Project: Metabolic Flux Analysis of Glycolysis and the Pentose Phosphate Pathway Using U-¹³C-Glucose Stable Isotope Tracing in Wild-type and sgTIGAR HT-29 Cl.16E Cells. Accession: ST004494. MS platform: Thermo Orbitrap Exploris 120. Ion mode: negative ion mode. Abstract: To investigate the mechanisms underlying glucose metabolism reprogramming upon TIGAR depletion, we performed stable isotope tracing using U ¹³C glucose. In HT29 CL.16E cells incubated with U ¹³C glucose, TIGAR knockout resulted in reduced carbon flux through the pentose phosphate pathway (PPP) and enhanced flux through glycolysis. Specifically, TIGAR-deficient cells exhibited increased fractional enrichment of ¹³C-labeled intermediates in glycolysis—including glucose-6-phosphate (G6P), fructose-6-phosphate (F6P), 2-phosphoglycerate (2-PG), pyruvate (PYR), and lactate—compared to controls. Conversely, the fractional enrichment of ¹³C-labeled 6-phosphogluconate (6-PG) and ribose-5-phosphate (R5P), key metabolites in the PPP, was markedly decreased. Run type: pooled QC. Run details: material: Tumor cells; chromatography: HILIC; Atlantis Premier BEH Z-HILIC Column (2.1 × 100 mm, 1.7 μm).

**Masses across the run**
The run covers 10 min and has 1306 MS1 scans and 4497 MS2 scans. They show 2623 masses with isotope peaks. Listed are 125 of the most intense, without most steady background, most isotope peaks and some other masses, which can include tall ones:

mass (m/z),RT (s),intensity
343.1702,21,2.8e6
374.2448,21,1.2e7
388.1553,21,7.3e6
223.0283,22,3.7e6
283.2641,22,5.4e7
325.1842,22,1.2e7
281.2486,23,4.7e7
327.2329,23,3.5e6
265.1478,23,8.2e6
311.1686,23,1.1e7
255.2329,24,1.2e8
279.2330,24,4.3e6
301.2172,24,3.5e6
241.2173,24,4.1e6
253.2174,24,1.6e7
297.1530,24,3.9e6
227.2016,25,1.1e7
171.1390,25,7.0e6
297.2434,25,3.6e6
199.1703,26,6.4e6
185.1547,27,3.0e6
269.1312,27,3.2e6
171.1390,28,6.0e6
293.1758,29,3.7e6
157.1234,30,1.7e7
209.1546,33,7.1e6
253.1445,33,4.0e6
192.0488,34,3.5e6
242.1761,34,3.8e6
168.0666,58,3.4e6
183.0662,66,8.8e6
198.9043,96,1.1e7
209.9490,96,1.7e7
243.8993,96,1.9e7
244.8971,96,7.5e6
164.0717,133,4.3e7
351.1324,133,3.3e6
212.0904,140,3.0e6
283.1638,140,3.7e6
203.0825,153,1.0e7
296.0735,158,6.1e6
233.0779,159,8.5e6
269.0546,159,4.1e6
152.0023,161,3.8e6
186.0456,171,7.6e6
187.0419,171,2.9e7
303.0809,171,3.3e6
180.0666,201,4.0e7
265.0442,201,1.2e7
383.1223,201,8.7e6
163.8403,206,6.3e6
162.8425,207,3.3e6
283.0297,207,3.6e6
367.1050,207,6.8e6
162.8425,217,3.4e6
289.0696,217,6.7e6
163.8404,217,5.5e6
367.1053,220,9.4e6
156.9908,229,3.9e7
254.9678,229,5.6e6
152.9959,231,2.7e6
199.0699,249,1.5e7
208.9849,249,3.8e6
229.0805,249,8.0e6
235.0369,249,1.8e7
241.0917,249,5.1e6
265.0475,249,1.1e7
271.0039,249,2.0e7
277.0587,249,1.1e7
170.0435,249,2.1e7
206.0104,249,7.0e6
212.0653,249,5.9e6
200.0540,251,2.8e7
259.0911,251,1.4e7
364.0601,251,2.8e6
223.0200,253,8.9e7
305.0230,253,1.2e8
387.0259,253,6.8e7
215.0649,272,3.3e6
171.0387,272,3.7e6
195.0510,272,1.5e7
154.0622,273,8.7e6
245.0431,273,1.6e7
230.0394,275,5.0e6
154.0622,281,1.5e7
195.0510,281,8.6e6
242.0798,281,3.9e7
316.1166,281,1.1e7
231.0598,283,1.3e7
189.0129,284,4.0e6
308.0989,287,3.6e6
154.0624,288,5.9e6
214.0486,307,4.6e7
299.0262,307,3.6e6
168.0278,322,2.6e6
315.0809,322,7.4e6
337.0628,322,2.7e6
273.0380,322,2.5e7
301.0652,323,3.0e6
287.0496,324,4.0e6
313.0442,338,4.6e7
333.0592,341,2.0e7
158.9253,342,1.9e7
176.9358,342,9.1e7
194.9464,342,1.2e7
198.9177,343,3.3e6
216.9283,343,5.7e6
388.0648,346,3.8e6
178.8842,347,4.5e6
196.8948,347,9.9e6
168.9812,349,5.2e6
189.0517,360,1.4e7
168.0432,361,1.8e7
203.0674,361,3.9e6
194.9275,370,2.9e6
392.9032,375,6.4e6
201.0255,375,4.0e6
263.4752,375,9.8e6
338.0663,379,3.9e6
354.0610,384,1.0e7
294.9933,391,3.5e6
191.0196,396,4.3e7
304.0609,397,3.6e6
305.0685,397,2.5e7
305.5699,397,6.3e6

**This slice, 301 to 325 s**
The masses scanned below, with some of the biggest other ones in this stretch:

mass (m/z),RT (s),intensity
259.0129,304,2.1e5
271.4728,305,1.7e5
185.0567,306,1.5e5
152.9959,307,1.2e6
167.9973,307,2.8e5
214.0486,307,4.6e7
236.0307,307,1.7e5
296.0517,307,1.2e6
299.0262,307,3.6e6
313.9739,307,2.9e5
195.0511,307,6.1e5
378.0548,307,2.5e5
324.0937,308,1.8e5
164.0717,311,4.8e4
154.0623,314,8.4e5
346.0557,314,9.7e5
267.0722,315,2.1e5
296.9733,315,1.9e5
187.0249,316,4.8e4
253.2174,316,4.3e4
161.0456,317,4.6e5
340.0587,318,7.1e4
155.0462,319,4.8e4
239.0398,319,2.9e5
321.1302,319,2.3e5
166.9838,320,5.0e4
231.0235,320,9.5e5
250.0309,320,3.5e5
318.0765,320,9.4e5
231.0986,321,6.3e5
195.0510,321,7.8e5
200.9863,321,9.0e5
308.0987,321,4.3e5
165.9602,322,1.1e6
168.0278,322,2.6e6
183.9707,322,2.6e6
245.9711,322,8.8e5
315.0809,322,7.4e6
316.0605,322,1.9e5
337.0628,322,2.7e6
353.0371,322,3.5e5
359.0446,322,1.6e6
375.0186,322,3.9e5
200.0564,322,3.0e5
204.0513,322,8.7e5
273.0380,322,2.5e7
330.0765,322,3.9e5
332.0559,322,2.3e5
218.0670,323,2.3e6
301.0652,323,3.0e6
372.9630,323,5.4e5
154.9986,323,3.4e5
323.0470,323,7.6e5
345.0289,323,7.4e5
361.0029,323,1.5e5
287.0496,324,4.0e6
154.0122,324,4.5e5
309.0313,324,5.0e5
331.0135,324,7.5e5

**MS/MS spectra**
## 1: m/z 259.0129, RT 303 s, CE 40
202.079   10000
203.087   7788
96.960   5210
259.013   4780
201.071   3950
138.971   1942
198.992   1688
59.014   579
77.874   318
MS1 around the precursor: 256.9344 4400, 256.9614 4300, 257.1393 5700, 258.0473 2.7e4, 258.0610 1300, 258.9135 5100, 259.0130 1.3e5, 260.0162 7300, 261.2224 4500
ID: Composition C6H11O9S-; not identified further. Much of the strong signal is not assigned to this ion.

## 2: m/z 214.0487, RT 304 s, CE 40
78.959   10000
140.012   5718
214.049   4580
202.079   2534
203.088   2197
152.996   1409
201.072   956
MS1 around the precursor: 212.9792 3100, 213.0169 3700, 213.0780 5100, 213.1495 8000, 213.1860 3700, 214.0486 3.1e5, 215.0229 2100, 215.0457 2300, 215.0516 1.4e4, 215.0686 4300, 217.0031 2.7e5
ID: Composition C5H13NO6P-; not identified further.
Peak formulas, by exact mass:
  78.959 = O3P- (loss of C5H13NO3)
  140.012 = C2H7NO4P- (loss of C3H6O2)
  152.996 = C3H6O5P- (loss of C2H7NO)
  214.049 = precursor

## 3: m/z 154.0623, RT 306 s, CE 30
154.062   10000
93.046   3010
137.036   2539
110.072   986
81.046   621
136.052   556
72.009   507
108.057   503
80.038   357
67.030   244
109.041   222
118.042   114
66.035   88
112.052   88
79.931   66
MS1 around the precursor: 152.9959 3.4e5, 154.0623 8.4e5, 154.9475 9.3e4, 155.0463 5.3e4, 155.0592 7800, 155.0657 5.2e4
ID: C6H9N3O2, seen as [M-H]-. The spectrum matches histidine, NC(Cc1c[nH]cn1)C(=O)O (MSI level 2).
Peak formulas, by exact mass:
  67.030 = C3H3N2- (loss of C3H5NO2)
  72.009 = C2H2NO2- (loss of C4H6N2)
  80.038 = C4H4N2-•
  81.046 = C4H5N2- (piece *Cc1c[nH]cn1)
  93.046 = C5H5N2- (loss of CH3NO2)
  108.057 = C5H6N3- (loss of CH2O2)
  109.041 = C5H5N2O- (loss of CH3NO)
  110.072 = C5H8N3- (loss of CO2)
  118.042 = C6H4N3- (loss of 2 H2O)
  136.052 = C6H6N3O- (loss of H2O)
  137.036 = C6H5N2O2- (loss of NH3)
  154.062 = precursor

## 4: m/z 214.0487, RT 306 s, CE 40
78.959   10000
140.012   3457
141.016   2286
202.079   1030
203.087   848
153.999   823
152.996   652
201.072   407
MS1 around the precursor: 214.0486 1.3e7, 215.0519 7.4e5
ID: Composition C5H13NO6P-; not identified further. Class: Glycerophospholipids.
Peak formulas, by exact mass:
  78.959 = O3P- (loss of C5H13NO3)
  140.012 = C2H7NO4P- (loss of C3H6O2)
  152.996 = C3H6O5P- (loss of C2H7NO)

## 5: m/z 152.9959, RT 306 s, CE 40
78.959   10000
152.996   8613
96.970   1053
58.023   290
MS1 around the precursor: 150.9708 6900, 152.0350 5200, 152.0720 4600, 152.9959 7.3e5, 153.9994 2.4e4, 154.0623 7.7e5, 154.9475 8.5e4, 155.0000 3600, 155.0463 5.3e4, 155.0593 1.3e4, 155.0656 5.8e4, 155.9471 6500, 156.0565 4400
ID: Elutes with scan 2, whose fragments include this mass, so it may be a piece broken off in the ion source. Going by this scan only: Composition C3H6O5P-; not identified further. Class: Organic phosphoric acids and derivatives.
Peak formulas, by exact mass:
  78.959 = O3P- (loss of C3H6O2)
  96.970 = H2O4P- (loss of C3H4O)
  152.996 = precursor

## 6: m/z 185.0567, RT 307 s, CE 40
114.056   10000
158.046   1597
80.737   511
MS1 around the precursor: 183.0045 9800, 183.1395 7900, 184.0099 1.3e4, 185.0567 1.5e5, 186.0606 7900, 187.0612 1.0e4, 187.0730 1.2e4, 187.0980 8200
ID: Likely formula C7H10N2O4 ([M-H]-, ion C7H9N2O4-).
Peak formulas, by exact mass:
  114.056 = C5H8NO2- (loss of C2HNO2)
  158.046 = C6H8NO4- (loss of HCN)

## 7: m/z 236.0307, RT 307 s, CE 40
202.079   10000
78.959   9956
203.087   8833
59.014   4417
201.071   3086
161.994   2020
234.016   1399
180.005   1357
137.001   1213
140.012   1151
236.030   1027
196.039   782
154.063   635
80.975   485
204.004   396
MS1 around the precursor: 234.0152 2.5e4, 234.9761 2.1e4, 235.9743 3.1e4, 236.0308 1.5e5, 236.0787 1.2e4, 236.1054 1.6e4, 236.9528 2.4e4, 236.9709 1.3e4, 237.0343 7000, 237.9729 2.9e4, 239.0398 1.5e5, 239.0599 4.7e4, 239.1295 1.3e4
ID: Comes out with scan 2, and the two masses fit one molecule, C5H14NO6P, as [M-H]- there and [M+Na-2H]- here. That would make the ion C5H12NNaO6P-.

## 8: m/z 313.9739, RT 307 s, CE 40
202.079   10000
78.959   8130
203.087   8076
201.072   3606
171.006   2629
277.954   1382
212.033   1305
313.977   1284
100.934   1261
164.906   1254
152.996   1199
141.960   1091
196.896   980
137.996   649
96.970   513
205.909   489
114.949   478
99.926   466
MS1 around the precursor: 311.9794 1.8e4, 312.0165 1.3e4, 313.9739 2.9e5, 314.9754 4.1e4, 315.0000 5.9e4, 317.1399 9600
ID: Likely inorganic or metal-containing ion.

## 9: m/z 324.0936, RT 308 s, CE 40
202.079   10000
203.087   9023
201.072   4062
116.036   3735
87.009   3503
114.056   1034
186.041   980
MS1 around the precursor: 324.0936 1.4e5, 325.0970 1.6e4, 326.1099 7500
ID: Low-mass fragments fit 116.036 C4H6NO3-, 114.056 C5H8NO2-, 87.009 C3H3O3-.

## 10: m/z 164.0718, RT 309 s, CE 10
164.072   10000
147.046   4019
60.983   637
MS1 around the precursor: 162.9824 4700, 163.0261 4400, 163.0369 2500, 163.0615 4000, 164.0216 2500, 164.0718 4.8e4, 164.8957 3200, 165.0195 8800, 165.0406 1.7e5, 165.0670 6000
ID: Likely formula C9H11NO2 ([M-H]-, ion C9H10NO2-). A better scan would help confirm this.
Chance of each structure for C9H11NO2 [M-H]-:
  43% Phenylalanine, NC(Cc1ccccc1)C(=O)O
  3% 4-(2-aminocyclopropyl)benzene-1,3-diol, NC1CC1c1ccc(O)cc1O
  54% other
Peak formulas, by exact mass:
  147.046 = C9H7O2- (loss of NH3)
  164.072 = precursor

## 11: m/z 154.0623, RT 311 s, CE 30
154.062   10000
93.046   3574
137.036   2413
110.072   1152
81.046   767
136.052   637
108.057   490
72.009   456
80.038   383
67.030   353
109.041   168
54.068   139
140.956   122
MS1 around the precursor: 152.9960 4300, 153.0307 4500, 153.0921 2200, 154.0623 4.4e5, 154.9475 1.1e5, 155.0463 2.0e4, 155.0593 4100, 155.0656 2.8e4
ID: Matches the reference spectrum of histidine. Formula C6H9N3O2, ion [M-H]-, structure NC(Cc1c[nH]cn1)C(=O)O.
Peak formulas, by exact mass:
  67.030 = C3H3N2- (loss of C3H5NO2)
  72.009 = C2H2NO2- (loss of C4H6N2)
  80.038 = C4H4N2-•
  81.046 = C4H5N2- (piece *Cc1c[nH]cn1)
  93.046 = C5H5N2- (loss of CH3NO2)
  108.057 = C5H6N3- (loss of CH2O2)
  109.041 = C5H5N2O- (loss of CH3NO)
  110.072 = C5H8N3- (loss of CO2)
  136.052 = C6H6N3O- (loss of H2O)
  137.036 = C6H5N2O2- (loss of NH3)
  154.062 = precursor

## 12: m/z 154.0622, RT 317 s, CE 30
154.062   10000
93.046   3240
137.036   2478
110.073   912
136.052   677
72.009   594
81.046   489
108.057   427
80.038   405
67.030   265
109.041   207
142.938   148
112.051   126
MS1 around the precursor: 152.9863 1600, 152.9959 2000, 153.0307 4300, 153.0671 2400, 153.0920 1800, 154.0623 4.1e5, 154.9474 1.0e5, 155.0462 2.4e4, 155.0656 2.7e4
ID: [M-H]- of histidine (C6H9N3O2); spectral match. NC(Cc1c[nH]cn1)C(=O)O Stereochemistry is not determined. (Carboxylic acids and derivatives).
Peak formulas, by exact mass:
  67.030 = C3H3N2- (loss of C3H5NO2)
  72.009 = C2H2NO2- (loss of C4H6N2)
  80.038 = C4H4N2-•
  81.046 = C4H5N2- (piece *Cc1c[nH]cn1)
  93.046 = C5H5N2- (loss of CH3NO2)
  108.057 = C5H6N3- (loss of CH2O2)
  109.041 = C5H5N2O- (loss of CH3NO)
  110.073 = C5H8N3- (loss of CO2)
  136.052 = C6H6N3O- (loss of H2O)
  137.036 = C6H5N2O2- (loss of NH3)
  154.062 = precursor

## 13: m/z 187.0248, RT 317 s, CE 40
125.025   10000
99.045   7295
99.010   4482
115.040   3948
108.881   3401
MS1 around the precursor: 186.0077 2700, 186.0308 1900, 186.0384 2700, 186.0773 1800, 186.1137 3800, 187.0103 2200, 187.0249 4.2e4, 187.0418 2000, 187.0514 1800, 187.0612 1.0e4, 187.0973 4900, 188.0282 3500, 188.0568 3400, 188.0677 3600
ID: Likely formula C7H8O6 ([M-H]-, ion C7H7O6-).
Chance of each structure:
  13% but-2-ene-1,2,3-tricarboxylic acid, CC(C(=O)O)=C(CC(=O)O)C(=O)O as [M-H]-
  6% Homocitric acid, O=C(O)CCC(O)(CC(=O)O)C(=O)O as [M-H-H2O]-
  81% other
Peak formulas, by exact mass:
  99.045 = C5H7O2- (loss of C2O4)
  115.040 = C5H7O3- (loss of C2O3)
  125.025 = C6H5O3- (loss of CH2O3)

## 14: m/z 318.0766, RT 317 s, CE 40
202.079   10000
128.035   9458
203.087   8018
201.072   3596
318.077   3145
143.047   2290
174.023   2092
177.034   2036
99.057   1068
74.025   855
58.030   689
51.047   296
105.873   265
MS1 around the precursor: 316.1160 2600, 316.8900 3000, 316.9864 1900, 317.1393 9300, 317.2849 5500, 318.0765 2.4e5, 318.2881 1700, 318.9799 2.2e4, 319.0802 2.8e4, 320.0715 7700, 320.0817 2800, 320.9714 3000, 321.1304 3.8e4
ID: Tentative formulas, best first: C19H12NO4-, score 0.16. Low-mass fragments fit 143.047 C5H7N2O3-, 128.035 C5H6NO3-, 99.057 C4H7N2O-, 74.025 C2H4NO2-, 58.030 C2H4NO-.

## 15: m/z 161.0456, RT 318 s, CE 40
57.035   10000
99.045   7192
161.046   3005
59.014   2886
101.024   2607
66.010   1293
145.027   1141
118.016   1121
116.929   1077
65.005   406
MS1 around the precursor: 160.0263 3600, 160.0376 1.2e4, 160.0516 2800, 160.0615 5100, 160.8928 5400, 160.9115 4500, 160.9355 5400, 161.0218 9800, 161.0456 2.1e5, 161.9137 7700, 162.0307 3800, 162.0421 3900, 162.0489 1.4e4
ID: Composition C6H9O5-; not identified further.
Peak formulas, by exact mass:
  57.035 = C3H5O- (loss of C3H4O4)
  59.014 = C2H3O2- (loss of C4H6O3)
  99.045 = C5H7O2- (loss of CH2O3)
  101.024 = C4H5O3- (loss of C2H4O2)
  161.046 = precursor

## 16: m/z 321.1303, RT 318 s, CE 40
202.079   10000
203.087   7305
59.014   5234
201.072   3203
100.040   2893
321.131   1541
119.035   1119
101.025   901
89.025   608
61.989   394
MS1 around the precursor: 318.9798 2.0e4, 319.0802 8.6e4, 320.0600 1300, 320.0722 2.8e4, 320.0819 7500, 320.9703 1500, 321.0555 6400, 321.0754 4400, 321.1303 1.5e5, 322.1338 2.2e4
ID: Low-mass fragments fit 119.035 C4H7O4-, 101.025 C4H5O3-, 100.040 C4H6NO2-, 89.025 C3H5O3-, 59.014 C2H3O2-.

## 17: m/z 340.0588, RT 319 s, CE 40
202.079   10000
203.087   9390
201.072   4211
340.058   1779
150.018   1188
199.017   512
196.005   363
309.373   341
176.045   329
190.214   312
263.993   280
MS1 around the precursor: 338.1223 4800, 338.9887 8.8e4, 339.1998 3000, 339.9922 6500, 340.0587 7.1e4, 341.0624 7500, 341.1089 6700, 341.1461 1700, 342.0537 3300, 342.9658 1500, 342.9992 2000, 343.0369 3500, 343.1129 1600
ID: Tentative formulas, best first: C14H15NO7P-, score 0.26.

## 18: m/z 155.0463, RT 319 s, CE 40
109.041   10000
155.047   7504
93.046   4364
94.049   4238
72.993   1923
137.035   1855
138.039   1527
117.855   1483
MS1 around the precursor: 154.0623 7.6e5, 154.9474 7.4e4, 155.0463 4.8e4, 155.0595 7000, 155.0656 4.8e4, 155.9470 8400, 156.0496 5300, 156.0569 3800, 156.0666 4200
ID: Composition C6H7N2O3-; not identified further. Class: Azoles.
Peak formulas, by exact mass:
  72.993 = C2HO3- (loss of C4H6N2)
  93.046 = C5H5N2- (loss of CH2O3)
  109.041 = C5H5N2O- (loss of CH2O2)
  137.035 = C6H5N2O2- (loss of H2O)
  155.047 = precursor

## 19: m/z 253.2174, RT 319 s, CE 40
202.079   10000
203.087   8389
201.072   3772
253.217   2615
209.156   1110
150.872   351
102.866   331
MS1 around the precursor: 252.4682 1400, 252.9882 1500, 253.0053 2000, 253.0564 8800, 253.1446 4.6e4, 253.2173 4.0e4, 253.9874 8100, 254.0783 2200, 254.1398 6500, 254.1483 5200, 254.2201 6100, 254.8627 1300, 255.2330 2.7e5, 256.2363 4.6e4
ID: Likely formula C16H30O2 ([M-H]-, ion C16H29O2-). Much of the strong signal is not assigned to this ion. The spectrum may be mixed.

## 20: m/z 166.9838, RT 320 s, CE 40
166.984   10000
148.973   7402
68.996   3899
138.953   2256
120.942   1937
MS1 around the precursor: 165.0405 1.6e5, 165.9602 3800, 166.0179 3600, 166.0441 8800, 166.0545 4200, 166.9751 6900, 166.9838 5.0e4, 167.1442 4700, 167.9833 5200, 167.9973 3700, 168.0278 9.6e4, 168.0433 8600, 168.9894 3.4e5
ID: Likely inorganic or metal-containing ion.

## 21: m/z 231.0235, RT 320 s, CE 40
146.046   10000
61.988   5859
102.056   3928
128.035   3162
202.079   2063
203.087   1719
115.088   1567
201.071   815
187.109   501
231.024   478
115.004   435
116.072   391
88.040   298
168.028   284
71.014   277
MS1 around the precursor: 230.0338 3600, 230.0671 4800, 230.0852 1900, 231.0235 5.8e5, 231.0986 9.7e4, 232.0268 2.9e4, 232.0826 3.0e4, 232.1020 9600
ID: Unassigned.

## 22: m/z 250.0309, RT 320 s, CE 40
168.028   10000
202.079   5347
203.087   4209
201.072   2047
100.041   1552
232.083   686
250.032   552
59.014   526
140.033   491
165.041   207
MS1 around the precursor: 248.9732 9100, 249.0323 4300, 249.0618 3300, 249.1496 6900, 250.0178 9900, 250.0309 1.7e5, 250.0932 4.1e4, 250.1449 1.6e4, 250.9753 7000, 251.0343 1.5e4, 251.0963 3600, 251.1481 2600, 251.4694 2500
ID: Unknown.

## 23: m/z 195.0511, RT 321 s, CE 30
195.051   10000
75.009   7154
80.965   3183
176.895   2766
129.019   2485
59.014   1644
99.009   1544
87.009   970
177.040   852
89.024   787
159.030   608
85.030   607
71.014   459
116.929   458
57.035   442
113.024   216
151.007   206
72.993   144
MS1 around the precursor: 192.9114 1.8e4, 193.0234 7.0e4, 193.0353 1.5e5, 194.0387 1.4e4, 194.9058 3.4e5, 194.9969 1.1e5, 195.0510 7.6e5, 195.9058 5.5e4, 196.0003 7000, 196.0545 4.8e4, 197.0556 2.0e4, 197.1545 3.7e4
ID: Level 3: C6H12O7 | [M-H]- | Gluconic acid or isomer | O=C(O)C(O)C(O)C(O)C(O)CO.
Peak formulas, by exact mass:
  57.035 = C3H5O- (loss of C3H6O6)
  59.014 = C2H3O2- (loss of C4H8O5)
  71.014 = C3H3O2- (loss of C3H8O5)
  72.993 = C2HO3- (loss of C4H10O4)
  75.009 = C2H3O3- (loss of C4H8O4)
  85.030 = C4H5O2- (loss of C2H6O5)
  87.009 = C3H3O3- (loss of C3H8O4)
  89.024 = C3H5O3- (loss of C3H6O4)
  99.009 = C4H3O3-
  113.024 = C5H5O3-
  129.019 = C5H5O4-
  159.030 = C6H7O5- (loss of 2 H2O)
  177.040 = C6H9O6- (loss of H2O)
  195.051 = precursor

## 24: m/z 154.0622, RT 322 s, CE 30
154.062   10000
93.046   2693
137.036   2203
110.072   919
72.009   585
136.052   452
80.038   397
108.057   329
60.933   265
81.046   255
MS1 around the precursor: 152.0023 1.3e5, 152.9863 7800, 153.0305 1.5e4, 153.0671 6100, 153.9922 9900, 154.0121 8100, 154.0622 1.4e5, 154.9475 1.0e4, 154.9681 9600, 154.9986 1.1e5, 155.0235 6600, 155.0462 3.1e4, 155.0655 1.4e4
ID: histidine, C6H9N3O2, [M-H]-, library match (level 2). SMILES OC(=O)C(N)Cc1c[nH]cn1 Regioisomers cannot be ruled out by MS2.
Peak formulas, by exact mass:
  72.009 = C2H2NO2- (loss of C4H6N2)
  80.038 = C4H4N2-•
  81.046 = C4H5N2- (piece *Cc1c[nH]cn1)
  93.046 = C5H5N2- (loss of CH3NO2)
  108.057 = C5H6N3- (loss of CH2O2)
  110.072 = C5H8N3- (loss of CO2)
  136.052 = C6H6N3O- (loss of H2O)
  137.036 = C6H5N2O2- (loss of NH3)
  154.062 = precursor

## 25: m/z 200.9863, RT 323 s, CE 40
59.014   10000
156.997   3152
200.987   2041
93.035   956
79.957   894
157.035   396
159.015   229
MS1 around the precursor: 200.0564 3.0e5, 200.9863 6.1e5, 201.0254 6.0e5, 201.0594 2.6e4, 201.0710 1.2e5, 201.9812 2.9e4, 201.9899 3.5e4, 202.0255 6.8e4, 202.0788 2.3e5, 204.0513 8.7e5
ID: Likely formula C7H6O5S ([M-H]-, ion C7H5O5S-). The spectrum may be mixed.

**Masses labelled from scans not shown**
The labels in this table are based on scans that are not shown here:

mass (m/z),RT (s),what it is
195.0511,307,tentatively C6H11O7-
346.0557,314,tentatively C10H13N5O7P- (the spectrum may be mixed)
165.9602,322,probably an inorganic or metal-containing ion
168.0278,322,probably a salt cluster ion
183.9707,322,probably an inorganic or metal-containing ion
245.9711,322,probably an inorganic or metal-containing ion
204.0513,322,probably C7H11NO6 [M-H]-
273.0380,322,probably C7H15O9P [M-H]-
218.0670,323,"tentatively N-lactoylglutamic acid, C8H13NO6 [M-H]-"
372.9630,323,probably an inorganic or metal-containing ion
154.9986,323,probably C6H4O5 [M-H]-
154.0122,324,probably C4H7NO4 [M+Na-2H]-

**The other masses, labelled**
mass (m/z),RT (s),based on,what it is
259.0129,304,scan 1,probably C6H11O9S- (the spectrum may be mixed)
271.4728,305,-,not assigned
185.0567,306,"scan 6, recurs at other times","probably C7H10N2O4 [M-H]- (perhaps background, or a peak's tail)"
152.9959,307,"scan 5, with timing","C3H6O5P-, probably an in-source fragment of the molecule that gives 214.0486 (C5H14NO6P)"
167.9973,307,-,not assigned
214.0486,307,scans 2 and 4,"C5H13NO6P-, which with 236.0307, 296.0517 and 152.9959 fits [M-H]- of C5H14NO6P"
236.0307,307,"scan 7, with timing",probably [M+Na-2H]- of the molecule that gives 214.0486 (C5H14NO6P)
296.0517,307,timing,probably [M-H+CH3COONa]- of the molecule that gives 214.0486 (C5H14NO6P)
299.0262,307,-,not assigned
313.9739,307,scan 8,probably an inorganic or metal-containing ion
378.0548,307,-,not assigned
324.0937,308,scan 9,not assigned
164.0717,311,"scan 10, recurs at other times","probably C9H11NO2 [M-H]- (perhaps background, or a peak's tail)"
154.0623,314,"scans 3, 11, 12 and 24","putatively histidine, C6H9N3O2 [M-H]-"
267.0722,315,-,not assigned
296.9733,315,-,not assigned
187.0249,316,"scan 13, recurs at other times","probably C7H8O6 [M-H]- (perhaps background, or a peak's tail)"
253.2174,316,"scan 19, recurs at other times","probably C16H30O2 [M-H]- (the spectrum may be mixed) (perhaps background, or a peak's tail)"
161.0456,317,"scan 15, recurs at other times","C6H9O5- (perhaps background, or a peak's tail)"
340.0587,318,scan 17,not assigned
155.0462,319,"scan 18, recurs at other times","C6H7N2O3- (perhaps background, or a peak's tail)"
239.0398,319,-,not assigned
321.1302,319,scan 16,not assigned
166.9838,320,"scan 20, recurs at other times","probably an inorganic or metal-containing ion (perhaps background, or a peak's tail)"
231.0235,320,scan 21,not assigned
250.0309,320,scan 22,not assigned
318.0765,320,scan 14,not assigned
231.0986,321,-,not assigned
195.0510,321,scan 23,"tentatively Gluconic acid or an isomer, C6H12O7 [M-H]-"
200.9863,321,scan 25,probably C7H6O5S [M-H]- (the spectrum may be mixed)
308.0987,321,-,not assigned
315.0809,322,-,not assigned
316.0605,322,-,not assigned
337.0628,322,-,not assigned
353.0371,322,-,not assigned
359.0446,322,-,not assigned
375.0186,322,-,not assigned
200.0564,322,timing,probably [M-H-H2O]- of the molecule that gives 218.0670 (tentatively N-lactoylglutamic acid)
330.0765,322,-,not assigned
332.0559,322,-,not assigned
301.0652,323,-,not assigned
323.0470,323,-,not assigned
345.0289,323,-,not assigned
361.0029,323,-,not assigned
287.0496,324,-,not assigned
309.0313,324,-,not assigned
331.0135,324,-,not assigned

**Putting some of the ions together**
- At 307 s, 4 masses probably come from one molecule, C5H14NO6P: 214.0486 [M-H]-, 236.0307 [M+Na-2H]-, 296.0517 [M-H+CH3COONa]- and 152.9959 fragment.
- At 323 s, 2 masses probably come from one molecule, tentatively N-lactoylglutamic acid (C8H13NO6): 218.0670 [M-H]- and 200.0564 [M-H-H2O]-.